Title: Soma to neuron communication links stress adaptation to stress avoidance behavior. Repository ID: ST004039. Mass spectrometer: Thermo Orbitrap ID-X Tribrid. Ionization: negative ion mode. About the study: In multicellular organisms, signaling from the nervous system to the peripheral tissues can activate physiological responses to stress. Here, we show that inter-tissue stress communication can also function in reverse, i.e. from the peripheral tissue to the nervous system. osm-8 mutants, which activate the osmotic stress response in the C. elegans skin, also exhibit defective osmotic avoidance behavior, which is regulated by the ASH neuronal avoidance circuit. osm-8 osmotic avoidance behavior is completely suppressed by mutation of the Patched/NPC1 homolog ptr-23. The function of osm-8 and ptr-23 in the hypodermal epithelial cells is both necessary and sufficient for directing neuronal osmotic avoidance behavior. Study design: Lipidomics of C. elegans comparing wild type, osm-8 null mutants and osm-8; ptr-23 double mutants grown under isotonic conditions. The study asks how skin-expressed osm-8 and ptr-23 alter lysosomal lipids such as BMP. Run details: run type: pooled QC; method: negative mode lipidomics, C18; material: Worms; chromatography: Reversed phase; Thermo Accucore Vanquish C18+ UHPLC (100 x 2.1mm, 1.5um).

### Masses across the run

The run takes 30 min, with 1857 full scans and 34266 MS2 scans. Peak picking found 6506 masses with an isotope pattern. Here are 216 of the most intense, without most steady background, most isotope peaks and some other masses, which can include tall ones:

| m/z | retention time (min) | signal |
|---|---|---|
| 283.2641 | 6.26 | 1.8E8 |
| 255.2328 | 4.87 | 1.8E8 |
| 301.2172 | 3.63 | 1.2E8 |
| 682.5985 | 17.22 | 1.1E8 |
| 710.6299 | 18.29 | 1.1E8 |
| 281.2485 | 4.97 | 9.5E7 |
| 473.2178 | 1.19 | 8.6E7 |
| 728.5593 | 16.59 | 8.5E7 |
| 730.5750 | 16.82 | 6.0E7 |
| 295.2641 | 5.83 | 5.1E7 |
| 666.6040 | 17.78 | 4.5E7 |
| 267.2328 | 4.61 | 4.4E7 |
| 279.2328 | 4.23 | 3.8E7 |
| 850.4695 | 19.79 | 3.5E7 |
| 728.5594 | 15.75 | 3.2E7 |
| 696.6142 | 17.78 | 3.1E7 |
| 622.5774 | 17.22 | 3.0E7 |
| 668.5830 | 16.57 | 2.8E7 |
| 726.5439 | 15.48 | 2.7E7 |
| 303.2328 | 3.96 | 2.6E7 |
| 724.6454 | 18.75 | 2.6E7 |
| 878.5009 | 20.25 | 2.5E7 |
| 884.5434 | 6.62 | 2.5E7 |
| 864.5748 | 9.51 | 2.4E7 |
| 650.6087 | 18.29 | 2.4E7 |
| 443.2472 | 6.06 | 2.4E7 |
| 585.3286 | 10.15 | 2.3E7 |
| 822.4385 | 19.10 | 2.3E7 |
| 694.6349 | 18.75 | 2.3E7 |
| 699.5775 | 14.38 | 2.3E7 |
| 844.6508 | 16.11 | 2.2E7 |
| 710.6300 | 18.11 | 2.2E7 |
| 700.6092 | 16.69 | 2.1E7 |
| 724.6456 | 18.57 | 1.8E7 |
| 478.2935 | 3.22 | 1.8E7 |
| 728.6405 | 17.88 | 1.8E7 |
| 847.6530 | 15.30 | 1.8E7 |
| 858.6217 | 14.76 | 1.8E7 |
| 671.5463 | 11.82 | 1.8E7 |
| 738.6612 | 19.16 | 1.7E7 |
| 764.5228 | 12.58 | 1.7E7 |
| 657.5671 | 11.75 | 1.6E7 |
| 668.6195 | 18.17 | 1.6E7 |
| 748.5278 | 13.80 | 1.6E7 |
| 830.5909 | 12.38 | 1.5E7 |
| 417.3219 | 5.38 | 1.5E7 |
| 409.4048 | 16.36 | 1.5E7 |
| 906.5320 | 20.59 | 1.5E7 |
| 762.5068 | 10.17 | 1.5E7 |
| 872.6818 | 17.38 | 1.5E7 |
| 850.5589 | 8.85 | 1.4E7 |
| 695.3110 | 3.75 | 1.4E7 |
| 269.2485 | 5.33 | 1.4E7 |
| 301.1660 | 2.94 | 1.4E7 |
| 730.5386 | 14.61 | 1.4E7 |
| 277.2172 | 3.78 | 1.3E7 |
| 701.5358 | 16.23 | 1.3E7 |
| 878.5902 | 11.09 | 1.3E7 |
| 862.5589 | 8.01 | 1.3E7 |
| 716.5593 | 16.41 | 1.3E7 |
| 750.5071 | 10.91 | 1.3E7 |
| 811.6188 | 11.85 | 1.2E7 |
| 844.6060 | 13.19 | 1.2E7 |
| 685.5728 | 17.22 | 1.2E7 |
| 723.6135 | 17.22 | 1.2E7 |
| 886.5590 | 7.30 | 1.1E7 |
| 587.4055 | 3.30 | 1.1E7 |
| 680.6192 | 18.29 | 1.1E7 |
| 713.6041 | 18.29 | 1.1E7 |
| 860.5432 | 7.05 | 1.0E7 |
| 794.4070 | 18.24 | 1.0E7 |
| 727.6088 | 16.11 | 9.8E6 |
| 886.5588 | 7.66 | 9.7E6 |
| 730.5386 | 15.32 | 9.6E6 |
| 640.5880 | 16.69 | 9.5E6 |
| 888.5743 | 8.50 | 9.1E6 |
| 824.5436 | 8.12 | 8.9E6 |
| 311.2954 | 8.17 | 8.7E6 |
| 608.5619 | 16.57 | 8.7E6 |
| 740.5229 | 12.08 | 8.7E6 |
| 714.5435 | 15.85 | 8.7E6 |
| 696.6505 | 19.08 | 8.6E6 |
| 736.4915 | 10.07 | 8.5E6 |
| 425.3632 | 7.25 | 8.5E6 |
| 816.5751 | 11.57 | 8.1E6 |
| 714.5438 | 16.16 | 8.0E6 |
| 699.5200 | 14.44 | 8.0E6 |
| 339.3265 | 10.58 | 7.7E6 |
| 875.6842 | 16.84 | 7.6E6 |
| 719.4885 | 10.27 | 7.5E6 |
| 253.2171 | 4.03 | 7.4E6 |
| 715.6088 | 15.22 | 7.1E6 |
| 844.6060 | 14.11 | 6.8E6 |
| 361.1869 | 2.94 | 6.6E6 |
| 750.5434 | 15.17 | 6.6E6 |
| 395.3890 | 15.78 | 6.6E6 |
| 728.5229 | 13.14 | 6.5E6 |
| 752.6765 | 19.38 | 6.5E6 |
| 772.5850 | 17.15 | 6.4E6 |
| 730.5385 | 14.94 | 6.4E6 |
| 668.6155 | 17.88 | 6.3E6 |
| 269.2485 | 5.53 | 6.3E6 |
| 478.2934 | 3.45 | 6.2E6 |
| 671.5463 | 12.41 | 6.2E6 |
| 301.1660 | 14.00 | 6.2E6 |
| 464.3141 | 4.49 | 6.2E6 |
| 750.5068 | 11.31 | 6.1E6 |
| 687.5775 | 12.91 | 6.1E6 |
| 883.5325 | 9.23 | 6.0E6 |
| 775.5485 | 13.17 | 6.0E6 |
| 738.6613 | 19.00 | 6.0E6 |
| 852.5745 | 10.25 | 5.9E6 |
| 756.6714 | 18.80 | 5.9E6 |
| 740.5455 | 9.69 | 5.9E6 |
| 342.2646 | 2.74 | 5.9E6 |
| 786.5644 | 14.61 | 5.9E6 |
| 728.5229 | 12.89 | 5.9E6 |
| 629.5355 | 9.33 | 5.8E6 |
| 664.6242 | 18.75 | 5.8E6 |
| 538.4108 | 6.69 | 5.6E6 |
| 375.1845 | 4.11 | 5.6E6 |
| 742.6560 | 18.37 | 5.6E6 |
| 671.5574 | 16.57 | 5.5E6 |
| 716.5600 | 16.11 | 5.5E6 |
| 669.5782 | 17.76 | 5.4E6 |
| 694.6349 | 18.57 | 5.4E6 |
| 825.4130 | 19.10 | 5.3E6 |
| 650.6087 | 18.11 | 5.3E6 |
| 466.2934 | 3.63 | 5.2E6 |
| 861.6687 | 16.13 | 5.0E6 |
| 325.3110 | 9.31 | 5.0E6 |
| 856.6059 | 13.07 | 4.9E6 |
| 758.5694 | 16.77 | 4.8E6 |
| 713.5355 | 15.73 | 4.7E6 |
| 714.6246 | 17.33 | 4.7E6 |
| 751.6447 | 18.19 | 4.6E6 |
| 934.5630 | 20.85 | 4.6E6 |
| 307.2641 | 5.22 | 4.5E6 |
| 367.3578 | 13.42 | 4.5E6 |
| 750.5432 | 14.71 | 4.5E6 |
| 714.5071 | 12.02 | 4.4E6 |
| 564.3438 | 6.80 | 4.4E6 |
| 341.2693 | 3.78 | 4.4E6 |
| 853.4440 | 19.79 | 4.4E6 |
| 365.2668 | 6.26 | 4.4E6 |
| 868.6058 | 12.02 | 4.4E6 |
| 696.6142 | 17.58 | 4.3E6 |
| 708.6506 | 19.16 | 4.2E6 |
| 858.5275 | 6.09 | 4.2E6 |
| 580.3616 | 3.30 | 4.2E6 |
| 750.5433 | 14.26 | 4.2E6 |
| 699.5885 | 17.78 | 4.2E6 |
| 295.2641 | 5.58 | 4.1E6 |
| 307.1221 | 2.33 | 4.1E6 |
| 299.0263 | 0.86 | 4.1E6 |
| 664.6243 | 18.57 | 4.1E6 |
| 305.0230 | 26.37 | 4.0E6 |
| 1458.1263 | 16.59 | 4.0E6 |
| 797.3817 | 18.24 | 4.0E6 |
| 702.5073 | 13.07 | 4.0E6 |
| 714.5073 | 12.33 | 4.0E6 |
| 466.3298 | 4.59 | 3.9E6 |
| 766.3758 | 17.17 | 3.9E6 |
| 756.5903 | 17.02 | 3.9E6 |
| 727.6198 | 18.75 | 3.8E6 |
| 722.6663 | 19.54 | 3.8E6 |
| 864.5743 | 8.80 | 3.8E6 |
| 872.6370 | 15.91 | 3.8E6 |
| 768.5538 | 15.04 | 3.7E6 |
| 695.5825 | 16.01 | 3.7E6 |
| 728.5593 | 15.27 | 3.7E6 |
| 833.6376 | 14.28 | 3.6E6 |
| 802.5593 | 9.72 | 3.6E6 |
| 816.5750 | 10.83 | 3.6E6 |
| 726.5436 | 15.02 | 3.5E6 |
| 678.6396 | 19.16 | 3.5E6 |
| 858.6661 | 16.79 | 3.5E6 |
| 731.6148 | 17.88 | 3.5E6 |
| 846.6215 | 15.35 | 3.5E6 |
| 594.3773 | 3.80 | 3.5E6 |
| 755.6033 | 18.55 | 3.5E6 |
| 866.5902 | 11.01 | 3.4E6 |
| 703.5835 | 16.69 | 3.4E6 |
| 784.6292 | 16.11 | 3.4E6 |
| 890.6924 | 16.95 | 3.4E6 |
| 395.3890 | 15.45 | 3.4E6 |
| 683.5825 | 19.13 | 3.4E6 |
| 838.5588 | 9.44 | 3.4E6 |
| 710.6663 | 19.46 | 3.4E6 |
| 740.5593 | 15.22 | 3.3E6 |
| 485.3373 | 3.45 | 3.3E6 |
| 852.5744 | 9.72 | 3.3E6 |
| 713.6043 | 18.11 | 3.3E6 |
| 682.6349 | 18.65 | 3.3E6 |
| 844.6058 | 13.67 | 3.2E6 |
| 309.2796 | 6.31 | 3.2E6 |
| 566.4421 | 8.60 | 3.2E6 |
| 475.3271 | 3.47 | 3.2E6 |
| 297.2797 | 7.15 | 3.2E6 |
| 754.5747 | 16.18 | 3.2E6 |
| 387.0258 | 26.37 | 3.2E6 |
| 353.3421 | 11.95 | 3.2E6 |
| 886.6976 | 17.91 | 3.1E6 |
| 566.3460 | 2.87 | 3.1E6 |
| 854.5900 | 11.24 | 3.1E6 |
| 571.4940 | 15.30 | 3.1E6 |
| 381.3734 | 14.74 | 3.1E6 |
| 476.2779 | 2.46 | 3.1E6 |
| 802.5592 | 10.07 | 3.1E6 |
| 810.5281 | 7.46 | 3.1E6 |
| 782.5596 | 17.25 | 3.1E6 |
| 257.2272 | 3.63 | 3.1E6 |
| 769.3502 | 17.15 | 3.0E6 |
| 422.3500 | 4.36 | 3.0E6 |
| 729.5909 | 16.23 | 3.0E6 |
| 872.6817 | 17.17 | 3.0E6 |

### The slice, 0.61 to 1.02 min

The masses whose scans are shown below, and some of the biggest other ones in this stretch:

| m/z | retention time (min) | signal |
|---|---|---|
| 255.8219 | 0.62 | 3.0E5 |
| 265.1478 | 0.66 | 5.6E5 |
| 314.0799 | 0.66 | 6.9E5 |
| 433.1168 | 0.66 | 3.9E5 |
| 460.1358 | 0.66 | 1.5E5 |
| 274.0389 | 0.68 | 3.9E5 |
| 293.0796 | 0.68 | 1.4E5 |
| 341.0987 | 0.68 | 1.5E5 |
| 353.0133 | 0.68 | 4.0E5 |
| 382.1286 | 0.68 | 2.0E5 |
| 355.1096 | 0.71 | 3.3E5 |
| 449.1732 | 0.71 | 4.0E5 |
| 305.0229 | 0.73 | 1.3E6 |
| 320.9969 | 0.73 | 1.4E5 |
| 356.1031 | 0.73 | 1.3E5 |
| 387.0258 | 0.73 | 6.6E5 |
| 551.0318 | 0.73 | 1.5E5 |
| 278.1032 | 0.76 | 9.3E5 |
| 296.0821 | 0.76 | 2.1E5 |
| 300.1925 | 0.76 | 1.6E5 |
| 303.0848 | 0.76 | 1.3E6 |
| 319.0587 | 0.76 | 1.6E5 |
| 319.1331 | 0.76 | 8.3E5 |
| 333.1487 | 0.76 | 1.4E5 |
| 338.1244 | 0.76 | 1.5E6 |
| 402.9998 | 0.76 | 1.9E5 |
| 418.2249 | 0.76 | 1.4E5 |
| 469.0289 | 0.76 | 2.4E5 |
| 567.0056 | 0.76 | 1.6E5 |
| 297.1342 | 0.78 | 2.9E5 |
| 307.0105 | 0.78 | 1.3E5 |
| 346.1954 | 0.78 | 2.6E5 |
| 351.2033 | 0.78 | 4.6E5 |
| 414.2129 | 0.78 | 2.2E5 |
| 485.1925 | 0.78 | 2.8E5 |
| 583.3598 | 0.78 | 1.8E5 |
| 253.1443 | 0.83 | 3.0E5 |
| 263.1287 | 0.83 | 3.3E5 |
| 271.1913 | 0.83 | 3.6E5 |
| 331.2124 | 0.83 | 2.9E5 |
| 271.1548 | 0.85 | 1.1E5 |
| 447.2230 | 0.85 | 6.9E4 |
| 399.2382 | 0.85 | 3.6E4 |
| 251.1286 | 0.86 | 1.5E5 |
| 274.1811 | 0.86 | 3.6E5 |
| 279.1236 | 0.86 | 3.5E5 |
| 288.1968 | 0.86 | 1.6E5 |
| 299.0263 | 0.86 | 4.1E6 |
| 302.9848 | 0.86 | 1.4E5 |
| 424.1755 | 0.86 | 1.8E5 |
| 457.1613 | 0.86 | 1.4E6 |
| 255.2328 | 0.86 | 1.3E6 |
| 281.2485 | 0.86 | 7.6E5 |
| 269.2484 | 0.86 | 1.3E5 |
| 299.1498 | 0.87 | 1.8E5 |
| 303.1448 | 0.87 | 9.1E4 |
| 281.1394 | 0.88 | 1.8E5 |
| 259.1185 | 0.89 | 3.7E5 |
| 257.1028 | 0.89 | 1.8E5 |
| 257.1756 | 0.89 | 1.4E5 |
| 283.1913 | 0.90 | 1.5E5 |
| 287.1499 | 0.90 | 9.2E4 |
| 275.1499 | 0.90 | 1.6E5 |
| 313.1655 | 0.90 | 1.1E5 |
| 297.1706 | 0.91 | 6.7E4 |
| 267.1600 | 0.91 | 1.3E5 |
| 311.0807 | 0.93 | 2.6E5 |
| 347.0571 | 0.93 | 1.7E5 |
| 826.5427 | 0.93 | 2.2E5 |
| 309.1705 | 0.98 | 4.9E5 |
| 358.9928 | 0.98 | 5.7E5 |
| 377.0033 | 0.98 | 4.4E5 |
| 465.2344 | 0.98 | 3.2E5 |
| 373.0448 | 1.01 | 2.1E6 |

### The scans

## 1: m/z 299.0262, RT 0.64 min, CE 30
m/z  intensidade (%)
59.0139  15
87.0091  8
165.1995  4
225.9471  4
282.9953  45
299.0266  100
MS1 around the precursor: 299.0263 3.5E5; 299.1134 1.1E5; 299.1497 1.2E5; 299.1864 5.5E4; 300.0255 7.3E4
Tentative formulas, best first: C9H7N4O8- 0.46. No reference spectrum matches. The spectrum may be mixed.

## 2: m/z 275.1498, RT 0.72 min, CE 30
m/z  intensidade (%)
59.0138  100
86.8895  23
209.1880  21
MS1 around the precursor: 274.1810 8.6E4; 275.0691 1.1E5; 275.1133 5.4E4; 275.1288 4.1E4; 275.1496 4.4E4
Ion formula C13H23O6-; adduct and structure open.
Peak formulas, by exact mass: 59.0138 C2H3O2-

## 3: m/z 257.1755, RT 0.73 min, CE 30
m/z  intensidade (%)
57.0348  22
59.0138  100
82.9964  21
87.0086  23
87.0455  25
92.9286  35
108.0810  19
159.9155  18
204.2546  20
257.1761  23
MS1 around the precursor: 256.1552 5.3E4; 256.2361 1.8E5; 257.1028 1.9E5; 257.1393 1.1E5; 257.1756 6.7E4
Likely formula C14H26O4 ([M-H]-, ion C14H25O4-).
Peak formulas, by exact mass: 57.0348 C3H5O-; 59.0138 C2H3O2-; 87.0086 C3H3O3-; 87.0455 C4H7O2-; 257.1761 C14H25O4- precursor

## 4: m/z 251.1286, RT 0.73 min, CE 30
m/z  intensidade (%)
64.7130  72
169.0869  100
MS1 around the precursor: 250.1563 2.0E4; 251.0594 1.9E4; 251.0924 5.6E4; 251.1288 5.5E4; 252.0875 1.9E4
Tentative composition C14H19O4-. This scan alone may not settle the call. The spectrum may be mixed.
Chance of each structure for C14H20O4 [M-H]-: CC1CCCCC2C(=O)C=CC(O)C2CC(=O)O1 22%; CC1CCCCC2C(O)C=CC(=O)C2CC(=O)O1 3%; CC(=O)C1C(=O)CCC23OC2C(O)CC(C)C13C 3%; not listed 72%
Peak formulas, by exact mass: 169.0869 C9H13O3- (loss of C5H6O)

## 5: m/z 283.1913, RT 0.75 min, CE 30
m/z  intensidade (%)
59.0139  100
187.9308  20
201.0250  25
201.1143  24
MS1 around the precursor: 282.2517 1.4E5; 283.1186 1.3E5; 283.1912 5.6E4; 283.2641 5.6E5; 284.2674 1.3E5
Ion formula C16H27O4-; adduct and structure open.
Peak formulas, by exact mass: 59.0139 C2H3O2-

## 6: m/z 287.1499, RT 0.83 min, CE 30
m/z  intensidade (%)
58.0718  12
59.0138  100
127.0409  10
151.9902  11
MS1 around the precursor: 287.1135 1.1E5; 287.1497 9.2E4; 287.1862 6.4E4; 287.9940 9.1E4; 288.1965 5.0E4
Ion formula C14H23O6-; adduct and structure open.
Peak formulas, by exact mass: 59.0138 C2H3O2-; 127.0409 C6H7O3-

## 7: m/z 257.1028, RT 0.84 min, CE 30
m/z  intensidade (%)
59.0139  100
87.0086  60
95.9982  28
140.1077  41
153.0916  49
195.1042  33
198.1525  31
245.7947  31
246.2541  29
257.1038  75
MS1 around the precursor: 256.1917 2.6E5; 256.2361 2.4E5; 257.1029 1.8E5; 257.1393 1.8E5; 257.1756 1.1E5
Ion formula C12H17O6-; adduct and structure open.
Peak formulas, by exact mass: 59.0139 C2H3O2-; 87.0086 C3H3O3-; 153.0916 C9H13O2-; 257.1038 C12H17O6- precursor

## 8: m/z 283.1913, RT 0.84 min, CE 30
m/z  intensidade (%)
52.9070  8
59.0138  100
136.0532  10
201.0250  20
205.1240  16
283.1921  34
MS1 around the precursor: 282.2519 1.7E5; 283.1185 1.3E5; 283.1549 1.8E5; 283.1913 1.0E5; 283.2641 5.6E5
Tentative composition C16H27O4-. The spectrum may be mixed.
Peak formulas, by exact mass: 59.0138 C2H3O2-; 136.0532 C8H8O2-•; 205.1240 C13H17O2-; 283.1921 C16H27O4- precursor

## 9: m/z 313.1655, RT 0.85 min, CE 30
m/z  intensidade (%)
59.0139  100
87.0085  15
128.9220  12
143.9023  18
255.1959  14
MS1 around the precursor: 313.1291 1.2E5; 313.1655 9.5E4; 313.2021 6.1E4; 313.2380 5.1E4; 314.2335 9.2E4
Tentative composition C16H25O6-. The spectrum may be mixed.
Peak formulas, by exact mass: 59.0139 C2H3O2-; 87.0085 C3H3O3-

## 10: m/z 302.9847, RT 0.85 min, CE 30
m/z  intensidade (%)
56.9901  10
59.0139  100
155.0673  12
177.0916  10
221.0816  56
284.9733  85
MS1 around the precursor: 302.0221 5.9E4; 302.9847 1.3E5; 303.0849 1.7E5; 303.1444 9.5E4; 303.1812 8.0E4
Neutral losses: H2O to 284.9733. Formula: undetermined. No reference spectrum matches. The spectrum may be mixed.

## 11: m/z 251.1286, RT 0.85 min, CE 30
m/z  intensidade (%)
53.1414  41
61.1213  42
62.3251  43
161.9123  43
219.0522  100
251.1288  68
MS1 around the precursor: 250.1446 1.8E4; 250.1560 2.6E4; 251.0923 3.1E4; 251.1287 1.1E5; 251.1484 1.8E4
Tentative composition C14H19O4-. Another ion of the same compound would help confirm this. Much of the strong signal is not assigned to this ion.

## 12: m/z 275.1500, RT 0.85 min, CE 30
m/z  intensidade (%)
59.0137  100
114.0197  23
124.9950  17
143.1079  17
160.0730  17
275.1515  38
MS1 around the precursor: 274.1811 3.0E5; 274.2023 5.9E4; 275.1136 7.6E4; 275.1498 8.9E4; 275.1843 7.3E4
Ion formula C13H23O6-; adduct and structure open.
Peak formulas, by exact mass: 59.0137 C2H3O2-; 143.1079 C8H15O2-; 275.1515 C13H23O6- precursor

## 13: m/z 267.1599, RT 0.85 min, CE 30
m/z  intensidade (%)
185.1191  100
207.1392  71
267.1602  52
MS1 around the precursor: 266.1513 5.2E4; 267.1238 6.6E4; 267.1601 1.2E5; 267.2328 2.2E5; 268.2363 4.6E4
Ion formula C15H23O4-; adduct and structure open. This scan alone may not settle the call. The spectrum may be mixed.
Peak formulas, by exact mass: 185.1191 C10H17O3- (loss of C5H6O); 207.1392 C13H19O2- (loss of C2H4O2); 267.1602 C15H23O4- precursor

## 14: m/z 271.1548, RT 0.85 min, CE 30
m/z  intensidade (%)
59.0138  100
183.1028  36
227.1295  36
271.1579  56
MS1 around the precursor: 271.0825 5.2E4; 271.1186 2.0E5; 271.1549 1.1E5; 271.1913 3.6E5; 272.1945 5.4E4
Likely formula C14H24O5 ([M-H]-, ion C14H23O5-). The spectrum may be mixed.
Peak formulas, by exact mass: 59.0138 C2H3O2-; 183.1028 C10H15O3- (loss of C4H8O2); 227.1295 C12H19O4- (loss of C2H4O); 271.1579 C14H23O5- precursor

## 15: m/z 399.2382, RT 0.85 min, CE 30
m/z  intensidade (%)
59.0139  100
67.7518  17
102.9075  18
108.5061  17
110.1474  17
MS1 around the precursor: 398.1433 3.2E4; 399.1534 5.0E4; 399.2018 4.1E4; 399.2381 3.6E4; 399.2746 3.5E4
Ion formula C21H35O7-; adduct and structure open. The spectrum may be mixed.
Peak formulas, by exact mass: 59.0139 C2H3O2-

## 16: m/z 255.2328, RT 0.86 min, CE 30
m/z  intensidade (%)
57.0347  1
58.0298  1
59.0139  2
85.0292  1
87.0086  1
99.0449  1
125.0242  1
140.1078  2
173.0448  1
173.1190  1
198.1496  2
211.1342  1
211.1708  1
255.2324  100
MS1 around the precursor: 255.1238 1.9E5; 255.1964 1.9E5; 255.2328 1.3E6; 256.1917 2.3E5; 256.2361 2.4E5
Tentative composition C16H31O2-. This scan alone may not settle the call.

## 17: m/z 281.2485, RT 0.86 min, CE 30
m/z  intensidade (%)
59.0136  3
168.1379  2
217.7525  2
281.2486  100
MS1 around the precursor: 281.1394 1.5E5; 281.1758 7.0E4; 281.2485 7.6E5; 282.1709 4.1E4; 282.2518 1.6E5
Ion formula C18H33O2-; adduct and structure open. This scan alone may not settle the call.

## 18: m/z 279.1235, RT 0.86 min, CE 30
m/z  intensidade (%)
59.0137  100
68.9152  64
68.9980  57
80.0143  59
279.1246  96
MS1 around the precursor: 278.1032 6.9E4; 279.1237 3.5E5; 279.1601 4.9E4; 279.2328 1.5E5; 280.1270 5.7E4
Ion formula C15H19O5-; adduct and structure open.
Peak formulas, by exact mass: 59.0137 C2H3O2-; 68.9980 C3HO2-; 279.1246 C15H19O5- precursor

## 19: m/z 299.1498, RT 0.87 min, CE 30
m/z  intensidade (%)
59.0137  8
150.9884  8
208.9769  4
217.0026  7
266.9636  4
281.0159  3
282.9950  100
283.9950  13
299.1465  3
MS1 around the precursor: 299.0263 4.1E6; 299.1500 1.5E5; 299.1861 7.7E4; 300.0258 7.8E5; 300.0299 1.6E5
Ion formula C15H23O6-; adduct and structure open. Another ion of the same compound would help confirm this. The spectrum may be mixed.

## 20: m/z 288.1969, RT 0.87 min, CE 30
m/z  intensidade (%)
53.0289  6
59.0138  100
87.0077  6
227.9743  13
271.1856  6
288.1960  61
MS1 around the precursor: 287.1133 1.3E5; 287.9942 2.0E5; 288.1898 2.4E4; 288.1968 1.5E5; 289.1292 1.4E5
Tentative formulas, best first: C18H26NO2- 0.49. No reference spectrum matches. The spectrum may be mixed.

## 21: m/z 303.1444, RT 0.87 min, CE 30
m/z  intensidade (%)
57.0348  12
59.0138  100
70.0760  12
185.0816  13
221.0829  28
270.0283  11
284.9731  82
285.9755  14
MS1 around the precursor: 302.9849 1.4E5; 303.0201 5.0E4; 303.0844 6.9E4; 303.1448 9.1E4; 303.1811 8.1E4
Tentative composition C14H23O7-. This scan alone may not settle the call. The spectrum may be mixed.

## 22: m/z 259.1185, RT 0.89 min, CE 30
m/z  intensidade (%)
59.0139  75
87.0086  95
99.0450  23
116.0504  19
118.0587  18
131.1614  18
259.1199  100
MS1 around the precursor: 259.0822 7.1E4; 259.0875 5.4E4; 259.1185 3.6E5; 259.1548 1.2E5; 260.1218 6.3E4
Likely formula C11H18O4 ([M+HCOO]-, ion C12H19O6-).
Peak formulas, by exact mass: 59.0139 C2H3O2-; 87.0086 C3H3O3-; 99.0450 C5H7O2-; 259.1199 C12H19O6- precursor

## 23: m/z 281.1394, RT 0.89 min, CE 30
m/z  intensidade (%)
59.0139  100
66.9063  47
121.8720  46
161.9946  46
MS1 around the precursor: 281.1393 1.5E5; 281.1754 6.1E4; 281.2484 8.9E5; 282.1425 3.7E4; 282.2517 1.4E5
Tentative composition C15H21O5-. Another ion of the same compound would help confirm this. The spectrum may be mixed.

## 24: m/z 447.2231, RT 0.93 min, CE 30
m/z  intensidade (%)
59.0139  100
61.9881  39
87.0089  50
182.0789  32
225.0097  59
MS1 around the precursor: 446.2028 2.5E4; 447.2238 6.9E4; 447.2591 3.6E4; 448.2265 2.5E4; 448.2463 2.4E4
Ion formula C21H35O10-; adduct and structure open.
Peak formulas, by exact mass: 59.0139 C2H3O2-; 87.0089 C3H3O3-

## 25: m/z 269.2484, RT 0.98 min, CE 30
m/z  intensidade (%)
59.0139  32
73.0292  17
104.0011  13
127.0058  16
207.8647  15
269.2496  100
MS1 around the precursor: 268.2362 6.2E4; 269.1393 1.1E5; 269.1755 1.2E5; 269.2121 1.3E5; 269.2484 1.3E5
Ion formula C17H33O2-; adduct and structure open.
Peak formulas, by exact mass: 59.0139 C2H3O2-; 73.0292 C3H5O2-; 269.2496 C17H33O2- precursor

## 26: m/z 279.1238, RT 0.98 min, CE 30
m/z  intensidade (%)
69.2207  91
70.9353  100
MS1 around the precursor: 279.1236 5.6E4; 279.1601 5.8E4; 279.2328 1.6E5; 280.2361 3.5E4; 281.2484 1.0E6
Tentative composition C15H19O5-. This scan alone may not settle the call. The spectrum may be mixed.

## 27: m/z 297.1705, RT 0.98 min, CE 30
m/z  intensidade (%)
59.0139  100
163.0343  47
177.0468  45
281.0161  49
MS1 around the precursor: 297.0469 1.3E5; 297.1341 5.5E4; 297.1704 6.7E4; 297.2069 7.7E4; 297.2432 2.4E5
Ion formula C16H25O5-; adduct and structure open. This scan alone may not settle the call. The spectrum may be mixed.

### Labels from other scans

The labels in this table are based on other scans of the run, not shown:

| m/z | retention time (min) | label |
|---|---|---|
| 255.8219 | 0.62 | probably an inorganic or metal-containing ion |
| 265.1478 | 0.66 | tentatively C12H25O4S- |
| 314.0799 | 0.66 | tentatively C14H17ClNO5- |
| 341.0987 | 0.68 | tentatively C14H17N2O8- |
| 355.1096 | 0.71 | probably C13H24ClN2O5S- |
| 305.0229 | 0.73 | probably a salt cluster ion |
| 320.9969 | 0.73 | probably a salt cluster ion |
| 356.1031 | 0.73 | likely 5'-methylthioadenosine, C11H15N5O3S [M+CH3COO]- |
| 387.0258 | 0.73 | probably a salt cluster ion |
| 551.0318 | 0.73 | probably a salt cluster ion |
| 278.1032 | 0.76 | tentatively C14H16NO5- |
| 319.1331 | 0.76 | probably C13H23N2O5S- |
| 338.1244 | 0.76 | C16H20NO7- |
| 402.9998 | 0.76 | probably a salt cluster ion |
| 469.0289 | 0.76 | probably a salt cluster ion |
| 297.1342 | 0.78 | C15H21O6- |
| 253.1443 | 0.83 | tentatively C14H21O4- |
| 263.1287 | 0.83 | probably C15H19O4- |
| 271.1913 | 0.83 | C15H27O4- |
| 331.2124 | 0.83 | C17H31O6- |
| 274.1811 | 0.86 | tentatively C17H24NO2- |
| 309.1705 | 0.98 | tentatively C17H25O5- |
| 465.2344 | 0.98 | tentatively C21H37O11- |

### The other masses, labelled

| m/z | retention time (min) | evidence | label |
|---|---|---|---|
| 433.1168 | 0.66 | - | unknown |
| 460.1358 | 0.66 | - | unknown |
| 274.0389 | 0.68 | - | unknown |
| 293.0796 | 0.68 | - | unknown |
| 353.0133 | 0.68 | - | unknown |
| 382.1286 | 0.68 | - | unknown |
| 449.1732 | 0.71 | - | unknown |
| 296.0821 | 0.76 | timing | probably [M-H]- of the molecule that gives 356.1031 (likely 5'-methylthioadenosine) |
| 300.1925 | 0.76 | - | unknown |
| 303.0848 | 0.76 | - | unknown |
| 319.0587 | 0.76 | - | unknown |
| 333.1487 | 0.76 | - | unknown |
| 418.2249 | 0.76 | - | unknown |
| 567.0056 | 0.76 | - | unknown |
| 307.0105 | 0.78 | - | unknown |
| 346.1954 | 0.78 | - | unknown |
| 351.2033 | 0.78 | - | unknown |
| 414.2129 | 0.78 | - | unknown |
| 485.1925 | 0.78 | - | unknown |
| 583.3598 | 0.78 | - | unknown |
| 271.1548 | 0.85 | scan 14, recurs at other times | probably C14H24O5 [M-H]- (the spectrum may be mixed) (perhaps background, or a peak's tail) |
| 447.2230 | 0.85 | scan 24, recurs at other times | C21H35O10- (perhaps background, or a peak's tail) |
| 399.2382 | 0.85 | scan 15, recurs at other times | C21H35O7- (the spectrum may be mixed) (perhaps background, or a peak's tail) |
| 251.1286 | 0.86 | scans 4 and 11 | tentatively C14H19O4- (the spectrum may be mixed) |
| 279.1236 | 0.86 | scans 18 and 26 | C15H19O5- |
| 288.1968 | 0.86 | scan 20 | unknown |
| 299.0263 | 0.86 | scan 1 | unknown |
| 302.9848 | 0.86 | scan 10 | unknown |
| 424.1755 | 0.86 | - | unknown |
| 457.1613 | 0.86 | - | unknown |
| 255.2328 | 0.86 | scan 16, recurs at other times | tentatively C16H31O2- (perhaps background, or a peak's tail) |
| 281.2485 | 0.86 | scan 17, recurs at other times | probably C18H33O2- (perhaps background, or a peak's tail) |
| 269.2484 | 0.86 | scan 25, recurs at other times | C17H33O2- (perhaps background, or a peak's tail) |
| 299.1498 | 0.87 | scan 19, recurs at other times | probably C15H23O6- (the spectrum may be mixed) (perhaps background, or a peak's tail) |
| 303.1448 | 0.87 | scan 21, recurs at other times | tentatively C14H23O7- (the spectrum may be mixed) (perhaps background, or a peak's tail) |
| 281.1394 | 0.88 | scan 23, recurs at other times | tentatively C15H21O5- (the spectrum may be mixed) (perhaps background, or a peak's tail) |
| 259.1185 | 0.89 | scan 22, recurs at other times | probably C11H18O4 [M+HCOO]- (perhaps background, or a peak's tail) |
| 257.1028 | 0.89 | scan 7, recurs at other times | C12H17O6- (perhaps background, or a peak's tail) |
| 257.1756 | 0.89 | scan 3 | probably C14H26O4 [M-H]- |
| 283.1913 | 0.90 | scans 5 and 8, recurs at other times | C16H27O4- (perhaps background, or a peak's tail) |
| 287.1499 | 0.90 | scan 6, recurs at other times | C14H23O6- (perhaps background, or a peak's tail) |
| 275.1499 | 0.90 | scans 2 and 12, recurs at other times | C13H23O6- (perhaps background, or a peak's tail) |
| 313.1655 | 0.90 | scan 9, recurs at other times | tentatively C16H25O6- (the spectrum may be mixed) (perhaps background, or a peak's tail) |
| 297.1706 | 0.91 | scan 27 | probably C16H25O5- (the spectrum may be mixed) |
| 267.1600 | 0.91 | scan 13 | probably C15H23O4- (the spectrum may be mixed) |
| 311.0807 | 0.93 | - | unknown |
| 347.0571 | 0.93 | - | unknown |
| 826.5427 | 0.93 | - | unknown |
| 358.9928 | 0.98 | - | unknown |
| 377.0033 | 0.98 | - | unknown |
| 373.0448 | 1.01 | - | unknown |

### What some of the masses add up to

- At 0.73 min, 2 masses probably come from one molecule, likely 5'-methylthioadenosine (C11H15N5O3S): 356.1031 [M+CH3COO]- and 296.0821 [M-H]-.